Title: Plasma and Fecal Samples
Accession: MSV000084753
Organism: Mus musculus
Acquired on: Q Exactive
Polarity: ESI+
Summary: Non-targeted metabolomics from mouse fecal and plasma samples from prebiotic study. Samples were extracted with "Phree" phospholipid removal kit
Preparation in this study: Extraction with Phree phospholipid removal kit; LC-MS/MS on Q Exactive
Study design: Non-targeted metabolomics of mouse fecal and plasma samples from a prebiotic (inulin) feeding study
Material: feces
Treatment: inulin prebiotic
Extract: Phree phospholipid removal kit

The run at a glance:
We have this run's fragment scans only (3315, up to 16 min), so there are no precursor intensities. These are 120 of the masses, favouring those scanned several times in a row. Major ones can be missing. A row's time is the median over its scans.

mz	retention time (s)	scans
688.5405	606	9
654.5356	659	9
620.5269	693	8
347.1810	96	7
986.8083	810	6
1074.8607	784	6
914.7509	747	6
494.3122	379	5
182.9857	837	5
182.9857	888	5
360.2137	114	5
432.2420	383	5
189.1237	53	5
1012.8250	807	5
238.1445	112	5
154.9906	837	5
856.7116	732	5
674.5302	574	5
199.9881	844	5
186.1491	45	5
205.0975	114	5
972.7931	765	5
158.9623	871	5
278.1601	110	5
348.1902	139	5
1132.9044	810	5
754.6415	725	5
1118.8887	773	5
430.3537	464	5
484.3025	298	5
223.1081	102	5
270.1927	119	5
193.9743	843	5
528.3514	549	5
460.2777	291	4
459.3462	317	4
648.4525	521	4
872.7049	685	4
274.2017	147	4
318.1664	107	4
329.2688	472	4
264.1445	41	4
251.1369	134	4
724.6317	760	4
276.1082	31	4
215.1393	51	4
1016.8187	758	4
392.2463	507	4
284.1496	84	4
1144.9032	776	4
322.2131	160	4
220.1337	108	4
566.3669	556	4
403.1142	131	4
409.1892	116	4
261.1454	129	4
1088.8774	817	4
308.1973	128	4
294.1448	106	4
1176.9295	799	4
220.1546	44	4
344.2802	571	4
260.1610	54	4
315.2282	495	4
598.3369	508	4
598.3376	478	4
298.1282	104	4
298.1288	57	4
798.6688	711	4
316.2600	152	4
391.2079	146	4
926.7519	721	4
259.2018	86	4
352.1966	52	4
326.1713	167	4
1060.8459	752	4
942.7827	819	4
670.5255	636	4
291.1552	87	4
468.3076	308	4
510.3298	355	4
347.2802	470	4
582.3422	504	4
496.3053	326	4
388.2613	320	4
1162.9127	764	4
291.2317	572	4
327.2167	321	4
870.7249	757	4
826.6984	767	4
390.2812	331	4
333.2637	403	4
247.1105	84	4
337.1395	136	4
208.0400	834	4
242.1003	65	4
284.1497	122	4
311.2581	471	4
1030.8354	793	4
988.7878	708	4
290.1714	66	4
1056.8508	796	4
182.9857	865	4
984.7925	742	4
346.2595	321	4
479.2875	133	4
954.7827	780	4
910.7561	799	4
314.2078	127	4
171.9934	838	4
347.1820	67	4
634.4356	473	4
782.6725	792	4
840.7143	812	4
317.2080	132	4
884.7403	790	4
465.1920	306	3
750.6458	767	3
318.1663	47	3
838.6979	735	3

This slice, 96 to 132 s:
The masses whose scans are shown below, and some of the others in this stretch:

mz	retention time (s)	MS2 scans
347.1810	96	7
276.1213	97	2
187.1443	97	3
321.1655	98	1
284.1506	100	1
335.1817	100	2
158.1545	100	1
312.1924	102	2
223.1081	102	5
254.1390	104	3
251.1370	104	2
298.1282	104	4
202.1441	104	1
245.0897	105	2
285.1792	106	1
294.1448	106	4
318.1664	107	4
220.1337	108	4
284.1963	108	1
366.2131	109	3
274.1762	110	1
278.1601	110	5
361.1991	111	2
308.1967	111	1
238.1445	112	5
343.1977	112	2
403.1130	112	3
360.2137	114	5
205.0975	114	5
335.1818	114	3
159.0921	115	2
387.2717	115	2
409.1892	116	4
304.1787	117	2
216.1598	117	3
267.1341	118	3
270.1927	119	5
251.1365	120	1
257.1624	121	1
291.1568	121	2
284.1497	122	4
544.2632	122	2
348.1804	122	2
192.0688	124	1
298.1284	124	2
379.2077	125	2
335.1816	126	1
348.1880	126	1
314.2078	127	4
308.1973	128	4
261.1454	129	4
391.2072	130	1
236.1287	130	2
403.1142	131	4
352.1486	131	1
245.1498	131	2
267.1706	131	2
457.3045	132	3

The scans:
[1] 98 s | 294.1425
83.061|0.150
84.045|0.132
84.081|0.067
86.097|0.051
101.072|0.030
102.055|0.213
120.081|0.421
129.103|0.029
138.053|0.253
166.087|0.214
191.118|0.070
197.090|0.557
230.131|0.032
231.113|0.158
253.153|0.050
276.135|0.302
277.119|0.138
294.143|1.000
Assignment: Likely formula C12H21N3O4 ([M+Na]+, ion C12H21N3NaO4+).
Peak formulas, by exact mass: 83.061 C4H7N2+; 84.045 C4H6NO+; 84.081 C5H10N+; 86.097 C5H12N+; 101.072 C4H9N2O+; 102.055 C4H8NO2+; 120.081 C8H10N+; 129.103 C6H13N2O+; 138.053 C5H9NNaO2+; 166.087 C9H12NO2+; 191.118 C11H15N2O+; 197.090 C7H14N2NaO3+; 294.143 C12H21N3NaO4+ (precursor)
Possible structures for C12H21N3O4 [M+Na]+ (probability): Gly-Val-Pro, CC(C)C(NC(=O)CN)C(=O)N1CCCC1C(=O)O, p=53%; something else, p=47%

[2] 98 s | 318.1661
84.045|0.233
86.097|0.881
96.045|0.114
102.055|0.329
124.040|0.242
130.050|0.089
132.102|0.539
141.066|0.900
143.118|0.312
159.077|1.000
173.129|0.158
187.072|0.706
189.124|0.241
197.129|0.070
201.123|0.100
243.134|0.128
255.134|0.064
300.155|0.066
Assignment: Likely formula C13H23N3O6 ([M+H]+, ion C13H24N3O6+).
Peak formulas, by exact mass: 84.045 C4H6NO+; 86.097 C5H12N+; 96.045 C5H6NO+; 102.055 C4H8NO2+; 124.040 C6H6NO2+; 130.050 C5H8NO3+; 132.102 C6H14NO2+; 141.066 C6H9N2O2+; 143.118 C7H15N2O+; 159.077 C6H11N2O3+; 173.129 C8H17N2O2+; 187.072 C7H11N2O4+; 189.124 C8H17N2O3+; 197.129 C10H17N2O2+; 201.123 C9H17N2O3+; 243.134 C11H19N2O4+; 255.134 C12H19N2O4+; 300.155 C13H22N3O5+

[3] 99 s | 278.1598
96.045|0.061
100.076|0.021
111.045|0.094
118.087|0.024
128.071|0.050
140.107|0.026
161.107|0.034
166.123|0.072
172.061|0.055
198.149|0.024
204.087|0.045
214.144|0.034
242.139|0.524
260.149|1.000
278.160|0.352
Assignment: Ion formula probably C12H24NO6+.
Peak formulas, by exact mass: 96.045 C5H6NO+; 111.045 C6H7O2+; 128.071 C6H10NO2+; 166.123 C10H16NO+; 204.087 C8H14NO5+; 242.139 C12H20NO4+; 260.149 C12H22NO5+; 278.160 C12H24NO6+ (precursor)

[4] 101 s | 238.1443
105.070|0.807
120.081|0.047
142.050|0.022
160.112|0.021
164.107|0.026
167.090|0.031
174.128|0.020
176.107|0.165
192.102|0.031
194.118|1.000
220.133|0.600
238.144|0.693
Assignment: Likely formula C13H19NO3 ([M+H]+, ion C13H20NO3+).
Peak formulas, by exact mass: 105.070 C8H9+; 120.081 C8H10N+; 176.107 C11H14NO+; 194.118 C11H16NO2+; 220.133 C13H18NO2+; 238.144 C13H20NO3+ (precursor)

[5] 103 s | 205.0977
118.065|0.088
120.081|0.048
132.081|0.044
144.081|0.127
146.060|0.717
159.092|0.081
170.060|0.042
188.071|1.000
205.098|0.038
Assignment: [M+H]+, C11H12N2O2, C(c1c[nH]c2ccccc12)C(N)C(=O)O, Tryptophan [level 2] Alternative with the same formula: O=C(O)CNCc1c[nH]c2ccccc12. (Indoles and derivatives).
Peak formulas, by exact mass: 118.065 C8H8N+; 132.081 C9H10N+; 144.081 C10H10N+; 146.060 C9H8NO+; 159.092 C10H11N2+; 170.060 C11H8NO+; 188.071 C11H10NO2+; 205.098 C11H13N2O2+ (precursor)

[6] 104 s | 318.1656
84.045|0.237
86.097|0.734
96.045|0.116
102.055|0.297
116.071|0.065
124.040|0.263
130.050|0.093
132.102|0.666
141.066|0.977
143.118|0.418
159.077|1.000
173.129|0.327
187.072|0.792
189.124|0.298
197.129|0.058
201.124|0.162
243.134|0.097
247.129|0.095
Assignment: Likely formula C13H23N3O6 ([M+H]+, ion C13H24N3O6+).
Peak formulas, by exact mass: 84.045 C4H6NO+; 86.097 C5H12N+; 96.045 C5H6NO+; 102.055 C4H8NO2+; 116.071 C5H10NO2+; 124.040 C6H6NO2+; 130.050 C5H8NO3+; 132.102 C6H14NO2+; 141.066 C6H9N2O2+; 143.118 C7H15N2O+; 159.077 C6H11N2O3+; 173.129 C8H17N2O2+; 187.072 C7H11N2O4+; 189.124 C8H17N2O3+; 197.129 C10H17N2O2+; 201.124 C9H17N2O3+; 243.134 C11H19N2O4+; 247.129 C10H19N2O5+

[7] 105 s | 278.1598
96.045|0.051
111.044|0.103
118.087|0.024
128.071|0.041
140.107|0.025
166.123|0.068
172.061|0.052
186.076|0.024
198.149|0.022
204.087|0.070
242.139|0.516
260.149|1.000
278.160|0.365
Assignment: Ion formula probably C12H24NO6+.
Peak formulas, by exact mass: 96.045 C5H6NO+; 111.044 C6H7O2+; 128.071 C6H10NO2+; 166.123 C10H16NO+; 204.087 C8H14NO5+; 242.139 C12H20NO4+; 260.149 C12H22NO5+; 278.160 C12H24NO6+ (precursor)

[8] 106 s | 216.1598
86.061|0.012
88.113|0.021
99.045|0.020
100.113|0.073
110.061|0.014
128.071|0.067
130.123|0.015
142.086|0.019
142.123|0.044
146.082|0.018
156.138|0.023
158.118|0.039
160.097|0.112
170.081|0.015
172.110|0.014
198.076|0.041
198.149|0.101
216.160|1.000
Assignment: Likely formula C11H21NO3 ([M+H]+, ion C11H22NO3+).
Peak formulas, by exact mass: 86.061 C4H8NO+; 88.113 C5H14N+; 99.045 C5H7O2+; 100.113 C6H14N+; 110.061 C6H8NO+; 128.071 C6H10NO2+; 130.123 C7H16NO+; 142.086 C7H12NO2+; 142.123 C8H16NO+; 146.082 C6H12NO3+; 156.138 C9H18NO+; 158.118 C8H16NO2+; 160.097 C7H14NO3+; 198.149 C11H20NO2+; 216.160 C11H22NO3+ (precursor)

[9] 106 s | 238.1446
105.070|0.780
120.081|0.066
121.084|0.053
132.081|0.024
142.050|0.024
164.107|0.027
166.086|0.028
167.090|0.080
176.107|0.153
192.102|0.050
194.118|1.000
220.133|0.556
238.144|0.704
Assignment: Likely formula C13H19NO3 ([M+H]+, ion C13H20NO3+).
Peak formulas, by exact mass: 105.070 C8H9+; 120.081 C8H10N+; 176.107 C11H14NO+; 192.102 C11H14NO2+; 194.118 C11H16NO2+; 220.133 C13H18NO2+; 238.144 C13H20NO3+ (precursor)

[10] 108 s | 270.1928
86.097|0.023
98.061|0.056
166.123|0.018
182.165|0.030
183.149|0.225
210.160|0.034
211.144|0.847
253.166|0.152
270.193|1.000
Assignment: The ion is C12H24N5O2+. Class: Carboxylic acids and derivatives.
Peak formulas, by exact mass: 98.061 C5H8NO+; 183.149 C10H19N2O+; 211.144 C11H19N2O2+; 253.166 C12H21N4O2+; 270.193 C12H24N5O2+ (precursor)

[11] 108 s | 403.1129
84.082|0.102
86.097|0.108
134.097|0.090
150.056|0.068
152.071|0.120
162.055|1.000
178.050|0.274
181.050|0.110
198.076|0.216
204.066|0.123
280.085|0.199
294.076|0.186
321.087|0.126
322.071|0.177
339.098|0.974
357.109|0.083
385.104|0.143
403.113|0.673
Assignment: Likely formula C19H18N2O8 ([M+H]+, ion C19H19N2O8+). Class: Carboxylic acids and derivatives.
Peak formulas, by exact mass: 84.082 C5H10N+; 86.097 C5H12N+; 134.097 C9H12N+; 150.056 C8H8NO2+; 152.071 C8H10NO2+; 162.055 C9H8NO2+; 178.050 C9H8NO3+; 181.050 C9H9O4+; 198.076 C9H12NO4+; 204.066 C11H10NO3+; 280.085 C16H12N2O3+•; 294.076 C17H12NO4+; 321.087 C18H13N2O4+; 322.071 C18H12NO5+; 339.098 C18H15N2O5+; 357.109 C18H17N2O6+; 385.104 C19H17N2O7+; 403.113 C19H19N2O8+ (precursor)

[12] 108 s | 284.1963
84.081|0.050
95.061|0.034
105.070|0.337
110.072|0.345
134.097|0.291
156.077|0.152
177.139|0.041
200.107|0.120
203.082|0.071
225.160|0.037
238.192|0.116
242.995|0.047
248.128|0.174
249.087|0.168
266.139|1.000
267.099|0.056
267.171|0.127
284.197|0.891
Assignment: The ion is C14H26N3O3+. This scan alone may not settle the call.

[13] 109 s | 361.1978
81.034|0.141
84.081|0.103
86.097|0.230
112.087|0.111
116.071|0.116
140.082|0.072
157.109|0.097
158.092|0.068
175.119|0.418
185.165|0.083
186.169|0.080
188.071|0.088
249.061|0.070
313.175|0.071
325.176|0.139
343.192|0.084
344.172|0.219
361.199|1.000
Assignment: [M+H]+ of C17H24N6O3; a weak lead is N=C(N)NCCCC(N)C(=O)NC(Cc1c[nH]c2ccccc12)C(=O)O or something close to it.
Peak formulas, by exact mass: 81.034 C5H5O+; 84.081 C5H10N+; 86.097 C5H12N+; 112.087 C5H10N3+; 116.071 C5H10NO2+; 140.082 C6H10N3O+; 157.109 C6H13N4O+; 158.092 C6H12N3O2+; 175.119 C6H15N4O2+; 185.165 C10H21N2O+; 188.071 C11H10NO2+; 344.172 C17H22N5O3+; 361.199 C17H25N6O3+ (precursor)
Possible structures for C17H24N6O3 [M+H]+ (probability): N=C(N)NCCCC(N)C(=O)NC(Cc1c[nH]c2ccccc12)C(=O)O, p=41%; tryptophylarginine, NC(N)=NCCCC(NC(=O)C(N)Cc1c[nH]c2ccccc12)C(=O)O, p=14%; something else, p=45%

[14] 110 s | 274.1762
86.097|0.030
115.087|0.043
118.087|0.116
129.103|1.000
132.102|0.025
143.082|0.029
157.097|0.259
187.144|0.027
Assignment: [M+H]+ of C12H23N3O4; a weak lead is Gly-Val-Val, CC(C)C(NC(=O)C(NC(=O)CN)C(C)C)C(=O)O or something close to it.
Peak formulas, by exact mass: 115.087 C5H11N2O+; 118.087 C5H12NO2+; 129.103 C6H13N2O+; 157.097 C7H13N2O2+

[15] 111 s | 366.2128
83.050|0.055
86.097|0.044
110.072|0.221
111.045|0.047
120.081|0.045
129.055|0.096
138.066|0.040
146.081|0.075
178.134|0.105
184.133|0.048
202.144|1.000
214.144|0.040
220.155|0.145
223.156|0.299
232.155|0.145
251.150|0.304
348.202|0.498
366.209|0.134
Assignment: Formula only (level 4): ion C16H32NO8+; adduct uncertain.
Peak formulas, by exact mass: 83.050 C5H7O+; 86.097 C5H12N+; 111.045 C6H7O2+; 120.081 C8H10N+; 129.055 C6H9O3+; 146.081 C6H12NO3+; 184.133 C10H18NO2+; 202.144 C10H20NO3+; 214.144 C11H20NO3+; 220.155 C10H22NO4+; 223.156 C10H23O5+; 232.155 C11H22NO4+; 251.150 C11H23O6+; 348.202 C16H30NO7+; 366.209 C16H32NO8+ (precursor)

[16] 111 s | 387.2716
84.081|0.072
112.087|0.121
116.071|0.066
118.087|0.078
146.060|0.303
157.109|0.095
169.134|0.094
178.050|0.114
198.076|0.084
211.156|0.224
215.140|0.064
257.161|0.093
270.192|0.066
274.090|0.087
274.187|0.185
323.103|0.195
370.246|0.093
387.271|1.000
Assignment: Ion formula probably C17H35N6O4+.
Peak formulas, by exact mass: 84.081 C5H10N+; 112.087 C5H10N3+; 116.071 C5H10NO2+; 118.087 C5H12NO2+; 146.060 C9H8NO+; 157.109 C6H13N4O+; 169.134 C9H17N2O+; 178.050 C9H8NO3+; 198.076 C9H12NO4+; 211.156 C10H19N4O+; 215.140 C10H19N2O3+; 257.161 C11H21N4O3+; 270.192 C12H24N5O2+; 274.187 C11H24N5O3+; 370.246 C17H32N5O4+; 387.271 C17H35N6O4+ (precursor)

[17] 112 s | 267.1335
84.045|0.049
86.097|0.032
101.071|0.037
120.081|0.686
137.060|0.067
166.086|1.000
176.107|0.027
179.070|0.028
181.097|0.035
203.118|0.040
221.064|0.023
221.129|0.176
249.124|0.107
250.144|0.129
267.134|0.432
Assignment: Likely H-Thr-Phe-OH, CC(O)C(N)C(=O)NC(Cc1ccccc1)C(=O)O or a close isomer (C13H18N2O4, [M+H]+). Class: Carboxylic acids and derivatives.
Peak formulas, by exact mass: 84.045 C4H6NO+; 120.081 C8H10N+; 137.060 C8H9O2+; 166.086 C9H12NO2+; 221.129 C12H17N2O2+; 249.124 C13H17N2O3+; 267.134 C13H19N2O4+ (precursor)

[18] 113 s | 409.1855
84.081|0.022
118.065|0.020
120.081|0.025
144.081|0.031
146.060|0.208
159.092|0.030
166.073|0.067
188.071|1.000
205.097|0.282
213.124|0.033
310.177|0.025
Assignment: Comes out with scan 5, and together they fit one molecule, C11H12N2O2, as [M+H]+ there and [2M+H]+ here. That would make the ion C22H25N4O4+.
Peak formulas, by exact mass: 146.060 C9H8NO+; 188.071 C11H10NO2+; 205.097 C11H13N2O2+

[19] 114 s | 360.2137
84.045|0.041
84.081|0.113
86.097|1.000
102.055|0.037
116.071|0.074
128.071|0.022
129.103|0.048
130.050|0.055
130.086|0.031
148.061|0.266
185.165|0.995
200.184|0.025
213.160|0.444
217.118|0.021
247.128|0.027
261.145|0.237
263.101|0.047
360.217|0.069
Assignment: Likely formula C16H29N3O6 ([M+H]+, ion C16H30N3O6+). Class: Polypeptides.
Peak formulas, by exact mass: 84.045 C4H6NO+; 84.081 C5H10N+; 86.097 C5H12N+; 116.071 C5H10NO2+; 129.103 C6H13N2O+; 130.050 C5H8NO3+; 148.061 C5H10NO4+; 185.165 C10H21N2O+; 213.160 C11H21N2O2+; 261.145 C11H21N2O5+; 360.217 C16H30N3O6+ (precursor)
Possible structures for C16H29N3O6 [M+H]+ (probability): Leu-Val-Glu, CC(C)CC(N)C(=O)NC(C(=O)NC(CCC(=O)O)C(=O)O)C(C)C, p=18%; Ile-Val-Glu, CCC(C)C(N)C(=O)NC(C(=O)NC(CCC(=O)O)C(=O)O)C(C)C, p=9%; Val-Leu-Glu, CC(C)CC(NC(=O)C(N)C(C)C)C(=O)NC(CCC(=O)O)C(=O)O, p=4%; something else, p=69%

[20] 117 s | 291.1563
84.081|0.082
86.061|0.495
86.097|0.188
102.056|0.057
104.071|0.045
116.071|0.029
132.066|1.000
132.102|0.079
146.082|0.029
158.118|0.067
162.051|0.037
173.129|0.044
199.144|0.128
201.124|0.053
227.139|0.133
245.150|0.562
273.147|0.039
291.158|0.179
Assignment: Likely formula C12H22N2O6 ([M+H]+, ion C12H23N2O6+). Class: Carboxylic acids and derivatives.
Peak formulas, by exact mass: 84.081 C5H10N+; 86.061 C4H8NO+; 86.097 C5H12N+; 102.056 C4H8NO2+; 104.071 C4H10NO2+; 132.066 C5H10NO3+; 132.102 C6H14NO2+; 158.118 C8H16NO2+; 173.129 C8H17N2O2+; 199.144 C10H19N2O2+; 201.124 C9H17N2O3+; 227.139 C11H19N2O3+; 245.150 C11H21N2O4+; 291.158 C12H23N2O6+ (precursor)

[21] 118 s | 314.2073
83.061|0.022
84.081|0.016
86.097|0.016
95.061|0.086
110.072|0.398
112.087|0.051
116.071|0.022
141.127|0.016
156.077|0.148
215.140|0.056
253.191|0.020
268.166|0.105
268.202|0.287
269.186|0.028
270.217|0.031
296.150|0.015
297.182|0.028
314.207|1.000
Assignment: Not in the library, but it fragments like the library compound (CCCCCCCCC(=O)NC(Cc1c[nH]cn1)C(=O)O) offset by +18.0106 = +H2O. That gives C15H28N3O4+. Most simply water added: a hydrated form, or a less dehydrated ion of the same compound, position undetermined. The link is tentative.
Peak formulas, by exact mass: 83.061 C4H7N2+; 84.081 C5H10N+; 86.097 C5H12N+; 95.061 C5H7N2+; 110.072 C5H8N3+; 112.087 C5H10N3+; 116.071 C5H10NO2+; 141.127 C9H17O+; 156.077 C6H10N3O2+; 253.191 C14H25N2O2+; 268.202 C14H26N3O2+; 269.186 C14H25N2O3+; 270.217 C14H28N3O2+; 314.207 C15H28N3O4+ (precursor)

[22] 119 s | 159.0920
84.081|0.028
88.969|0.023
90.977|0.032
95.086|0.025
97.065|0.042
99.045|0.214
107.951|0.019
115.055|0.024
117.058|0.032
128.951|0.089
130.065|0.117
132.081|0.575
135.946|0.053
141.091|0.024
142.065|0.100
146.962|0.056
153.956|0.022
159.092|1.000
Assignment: The ion is C10H11N2+.
Peak formulas, by exact mass: 115.055 C9H7+; 130.065 C9H8N+; 132.081 C9H10N+; 142.065 C10H8N+; 159.092 C10H11N2+ (precursor)

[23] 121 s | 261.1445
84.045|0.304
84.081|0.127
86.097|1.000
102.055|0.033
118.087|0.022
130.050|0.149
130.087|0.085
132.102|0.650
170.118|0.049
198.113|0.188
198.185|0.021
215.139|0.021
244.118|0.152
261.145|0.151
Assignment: Putatively gamma-Glutamylleucine (C11H20N2O5, [M+H]+): CC(C)CC(N=C(O)CCC(N)C(=O)O)C(=O)O Regioisomers cannot be ruled out by MS2. (Organic acids and derivatives > Carboxylic acids and derivatives).
Peak formulas, by exact mass: 84.045 C4H6NO+; 86.097 C5H12N+; 102.055 C4H8NO2+; 130.050 C5H8NO3+; 132.102 C6H14NO2+; 170.118 C9H16NO2+; 198.113 C10H16NO3+; 244.118 C11H18NO5+; 261.145 C11H21N2O5+ (precursor)

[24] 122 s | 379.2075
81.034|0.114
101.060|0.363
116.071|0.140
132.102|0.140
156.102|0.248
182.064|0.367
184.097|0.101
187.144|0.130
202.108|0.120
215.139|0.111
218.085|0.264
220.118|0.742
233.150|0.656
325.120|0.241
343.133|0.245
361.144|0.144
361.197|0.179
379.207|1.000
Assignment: Likely formula C16H30N2O8 ([M+H]+, ion C16H31N2O8+). Class: Carboxylic acids and derivatives.
Peak formulas, by exact mass: 81.034 C5H5O+; 101.060 C5H9O2+; 116.071 C5H10NO2+; 132.102 C6H14NO2+; 156.102 C8H14NO2+; 184.097 C9H14NO3+; 187.144 C9H19N2O2+; 202.108 C9H16NO4+; 215.139 C10H19N2O3+; 220.118 C9H18NO5+; 233.150 C10H21N2O4+; 361.197 C16H29N2O7+; 379.207 C16H31N2O8+ (precursor)

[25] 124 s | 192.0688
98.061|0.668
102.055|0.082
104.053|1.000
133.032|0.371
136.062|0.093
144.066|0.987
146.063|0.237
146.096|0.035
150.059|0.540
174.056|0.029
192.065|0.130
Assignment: Putatively N-acetyl-dl-methionine (C7H13NO3S, [M+H]+): CSCCC(NC(C)=O)C(=O)O Ambiguous: CCCC(=O)NC(CS)C(=O)O fits too. Class: Carboxylic acids and derivatives.
Peak formulas, by exact mass: 98.061 C5H8NO+; 102.055 C4H8NO2+; 104.053 C4H10NS+; 133.032 C5H9O2S+; 144.066 C6H10NO3+; 146.063 C6H12NOS+; 150.059 C5H12NO2S+

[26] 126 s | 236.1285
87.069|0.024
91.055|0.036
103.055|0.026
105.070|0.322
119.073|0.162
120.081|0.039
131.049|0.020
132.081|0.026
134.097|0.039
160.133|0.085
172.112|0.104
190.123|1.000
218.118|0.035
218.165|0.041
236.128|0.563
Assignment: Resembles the [M+H]+ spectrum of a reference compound (O=C(O)C(Cc1ccccc1)NCC(O)C(O)CO, m/z 270.1336); the precursor differs by -H2O2. So [M+H]+ of C13H17NO3. The scaffold is a hypothesis.
Peak formulas, by exact mass: 103.055 C8H7+; 105.070 C8H9+; 120.081 C8H10N+; 131.049 C9H7O+; 132.081 C9H10N+; 134.097 C9H12N+; 172.112 C12H14N+; 190.123 C12H16NO+; 218.118 C13H16NO2+; 236.128 C13H18NO3+ (precursor)

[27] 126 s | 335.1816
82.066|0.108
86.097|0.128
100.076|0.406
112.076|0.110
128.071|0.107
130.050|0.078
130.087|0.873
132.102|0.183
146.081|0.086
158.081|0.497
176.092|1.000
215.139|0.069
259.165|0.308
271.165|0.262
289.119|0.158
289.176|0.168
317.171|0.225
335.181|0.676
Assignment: Likely formula C14H26N2O7 ([M+H]+, ion C14H27N2O7+). Class: Carboxylic acids and derivatives.
Peak formulas, by exact mass: 82.066 C5H8N+; 86.097 C5H12N+; 100.076 C5H10NO+; 112.076 C6H10NO+; 128.071 C6H10NO2+; 130.050 C5H8NO3+; 130.087 C6H12NO2+; 132.102 C6H14NO2+; 146.081 C6H12NO3+; 158.081 C7H12NO3+; 176.092 C7H14NO4+; 215.139 C10H19N2O3+; 259.165 C12H23N2O4+; 271.165 C13H23N2O4+; 289.176 C13H25N2O5+; 317.171 C14H25N2O6+; 335.181 C14H27N2O7+ (precursor)

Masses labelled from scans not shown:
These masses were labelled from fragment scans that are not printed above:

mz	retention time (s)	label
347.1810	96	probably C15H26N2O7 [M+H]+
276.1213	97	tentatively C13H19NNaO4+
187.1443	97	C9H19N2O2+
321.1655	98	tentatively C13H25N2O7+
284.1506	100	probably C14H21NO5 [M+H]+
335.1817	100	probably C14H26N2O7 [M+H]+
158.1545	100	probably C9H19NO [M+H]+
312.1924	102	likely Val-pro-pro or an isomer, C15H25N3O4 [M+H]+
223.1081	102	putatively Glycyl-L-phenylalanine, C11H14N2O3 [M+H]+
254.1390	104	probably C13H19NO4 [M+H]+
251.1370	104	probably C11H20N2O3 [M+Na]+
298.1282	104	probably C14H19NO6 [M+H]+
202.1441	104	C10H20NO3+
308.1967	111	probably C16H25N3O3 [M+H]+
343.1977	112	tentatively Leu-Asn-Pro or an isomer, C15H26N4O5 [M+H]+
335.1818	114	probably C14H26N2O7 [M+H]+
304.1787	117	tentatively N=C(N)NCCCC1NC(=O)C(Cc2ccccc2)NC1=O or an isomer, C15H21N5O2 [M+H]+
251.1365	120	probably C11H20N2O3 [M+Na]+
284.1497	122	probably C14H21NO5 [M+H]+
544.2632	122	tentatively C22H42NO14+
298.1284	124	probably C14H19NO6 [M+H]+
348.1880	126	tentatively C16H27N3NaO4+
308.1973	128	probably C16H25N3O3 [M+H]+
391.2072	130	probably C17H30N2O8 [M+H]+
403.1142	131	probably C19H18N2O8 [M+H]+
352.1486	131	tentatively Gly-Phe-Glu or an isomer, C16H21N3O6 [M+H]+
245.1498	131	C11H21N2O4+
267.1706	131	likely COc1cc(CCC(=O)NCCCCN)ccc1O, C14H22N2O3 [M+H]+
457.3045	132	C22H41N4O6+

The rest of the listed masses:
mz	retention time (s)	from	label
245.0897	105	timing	probably [M+Na]+ of the molecule that gives 223.1081 (putatively Glycyl-L-phenylalanine)
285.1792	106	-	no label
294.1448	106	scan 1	probably C12H21N3O4 [M+Na]+
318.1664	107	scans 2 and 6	probably C13H23N3O6 [M+H]+
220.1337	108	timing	probably [M+H-H2O]+ of the molecule that gives 238.1445 (C13H19NO3)
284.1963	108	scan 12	probably C14H26N3O3+
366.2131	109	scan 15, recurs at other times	C16H32NO8+ (perhaps background, or a peak's tail)
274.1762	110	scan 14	tentatively Gly-Val-Val or an isomer, C12H23N3O4 [M+H]+
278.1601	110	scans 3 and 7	tentatively C12H24NO6+
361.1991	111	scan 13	tentatively N=C(N)NCCCC(N)C(=O)NC(Cc1c[nH]c2ccccc12)C(=O)O or an isomer, C17H24N6O3 [M+H]+
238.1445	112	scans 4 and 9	probably C13H19NO3 [M+H]+
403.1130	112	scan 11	probably C19H18N2O8 [M+H]+
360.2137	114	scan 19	probably C16H29N3O6 [M+H]+
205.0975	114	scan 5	putatively Tryptophan or an isomer, C11H12N2O2 [M+H]+
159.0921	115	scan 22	C10H11N2+
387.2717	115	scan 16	tentatively C17H35N6O4+
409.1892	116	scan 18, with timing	probably [2M+H]+ of the molecule that gives 205.0975 (putatively Tryptophan or an isomer)
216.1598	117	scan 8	probably C11H21NO3 [M+H]+
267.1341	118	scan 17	likely H-Thr-Phe-OH or an isomer, C13H18N2O4 [M+H]+
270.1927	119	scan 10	C12H24N5O2+
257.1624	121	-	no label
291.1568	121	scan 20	probably C12H22N2O6 [M+H]+
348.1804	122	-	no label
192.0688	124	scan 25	putatively N-acetyl-dl-methionine or an isomer, C7H13NO3S [M+H]+
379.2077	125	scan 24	probably C16H30N2O8 [M+H]+
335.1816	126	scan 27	probably C14H26N2O7 [M+H]+
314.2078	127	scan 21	C15H28N3O4+
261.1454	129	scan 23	putatively gamma-Glutamylleucine or an isomer, C11H20N2O5 [M+H]+
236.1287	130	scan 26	probably C13H17NO3 [M+H]+

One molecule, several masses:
- At 102 s, 2 masses probably come from one molecule, putatively Glycyl-L-phenylalanine (C11H14N2O3): 223.1081 [M+H]+ and 245.0897 [M+Na]+.
- At 112 s, 2 masses probably come from one molecule, C13H19NO3: 238.1445 [M+H]+ and 220.1337 [M+H-H2O]+.
- At 114 s, 2 masses probably come from one molecule, putatively Tryptophan or an isomer (C11H12N2O2): 205.0975 [M+H]+ and 409.1892 [2M+H]+.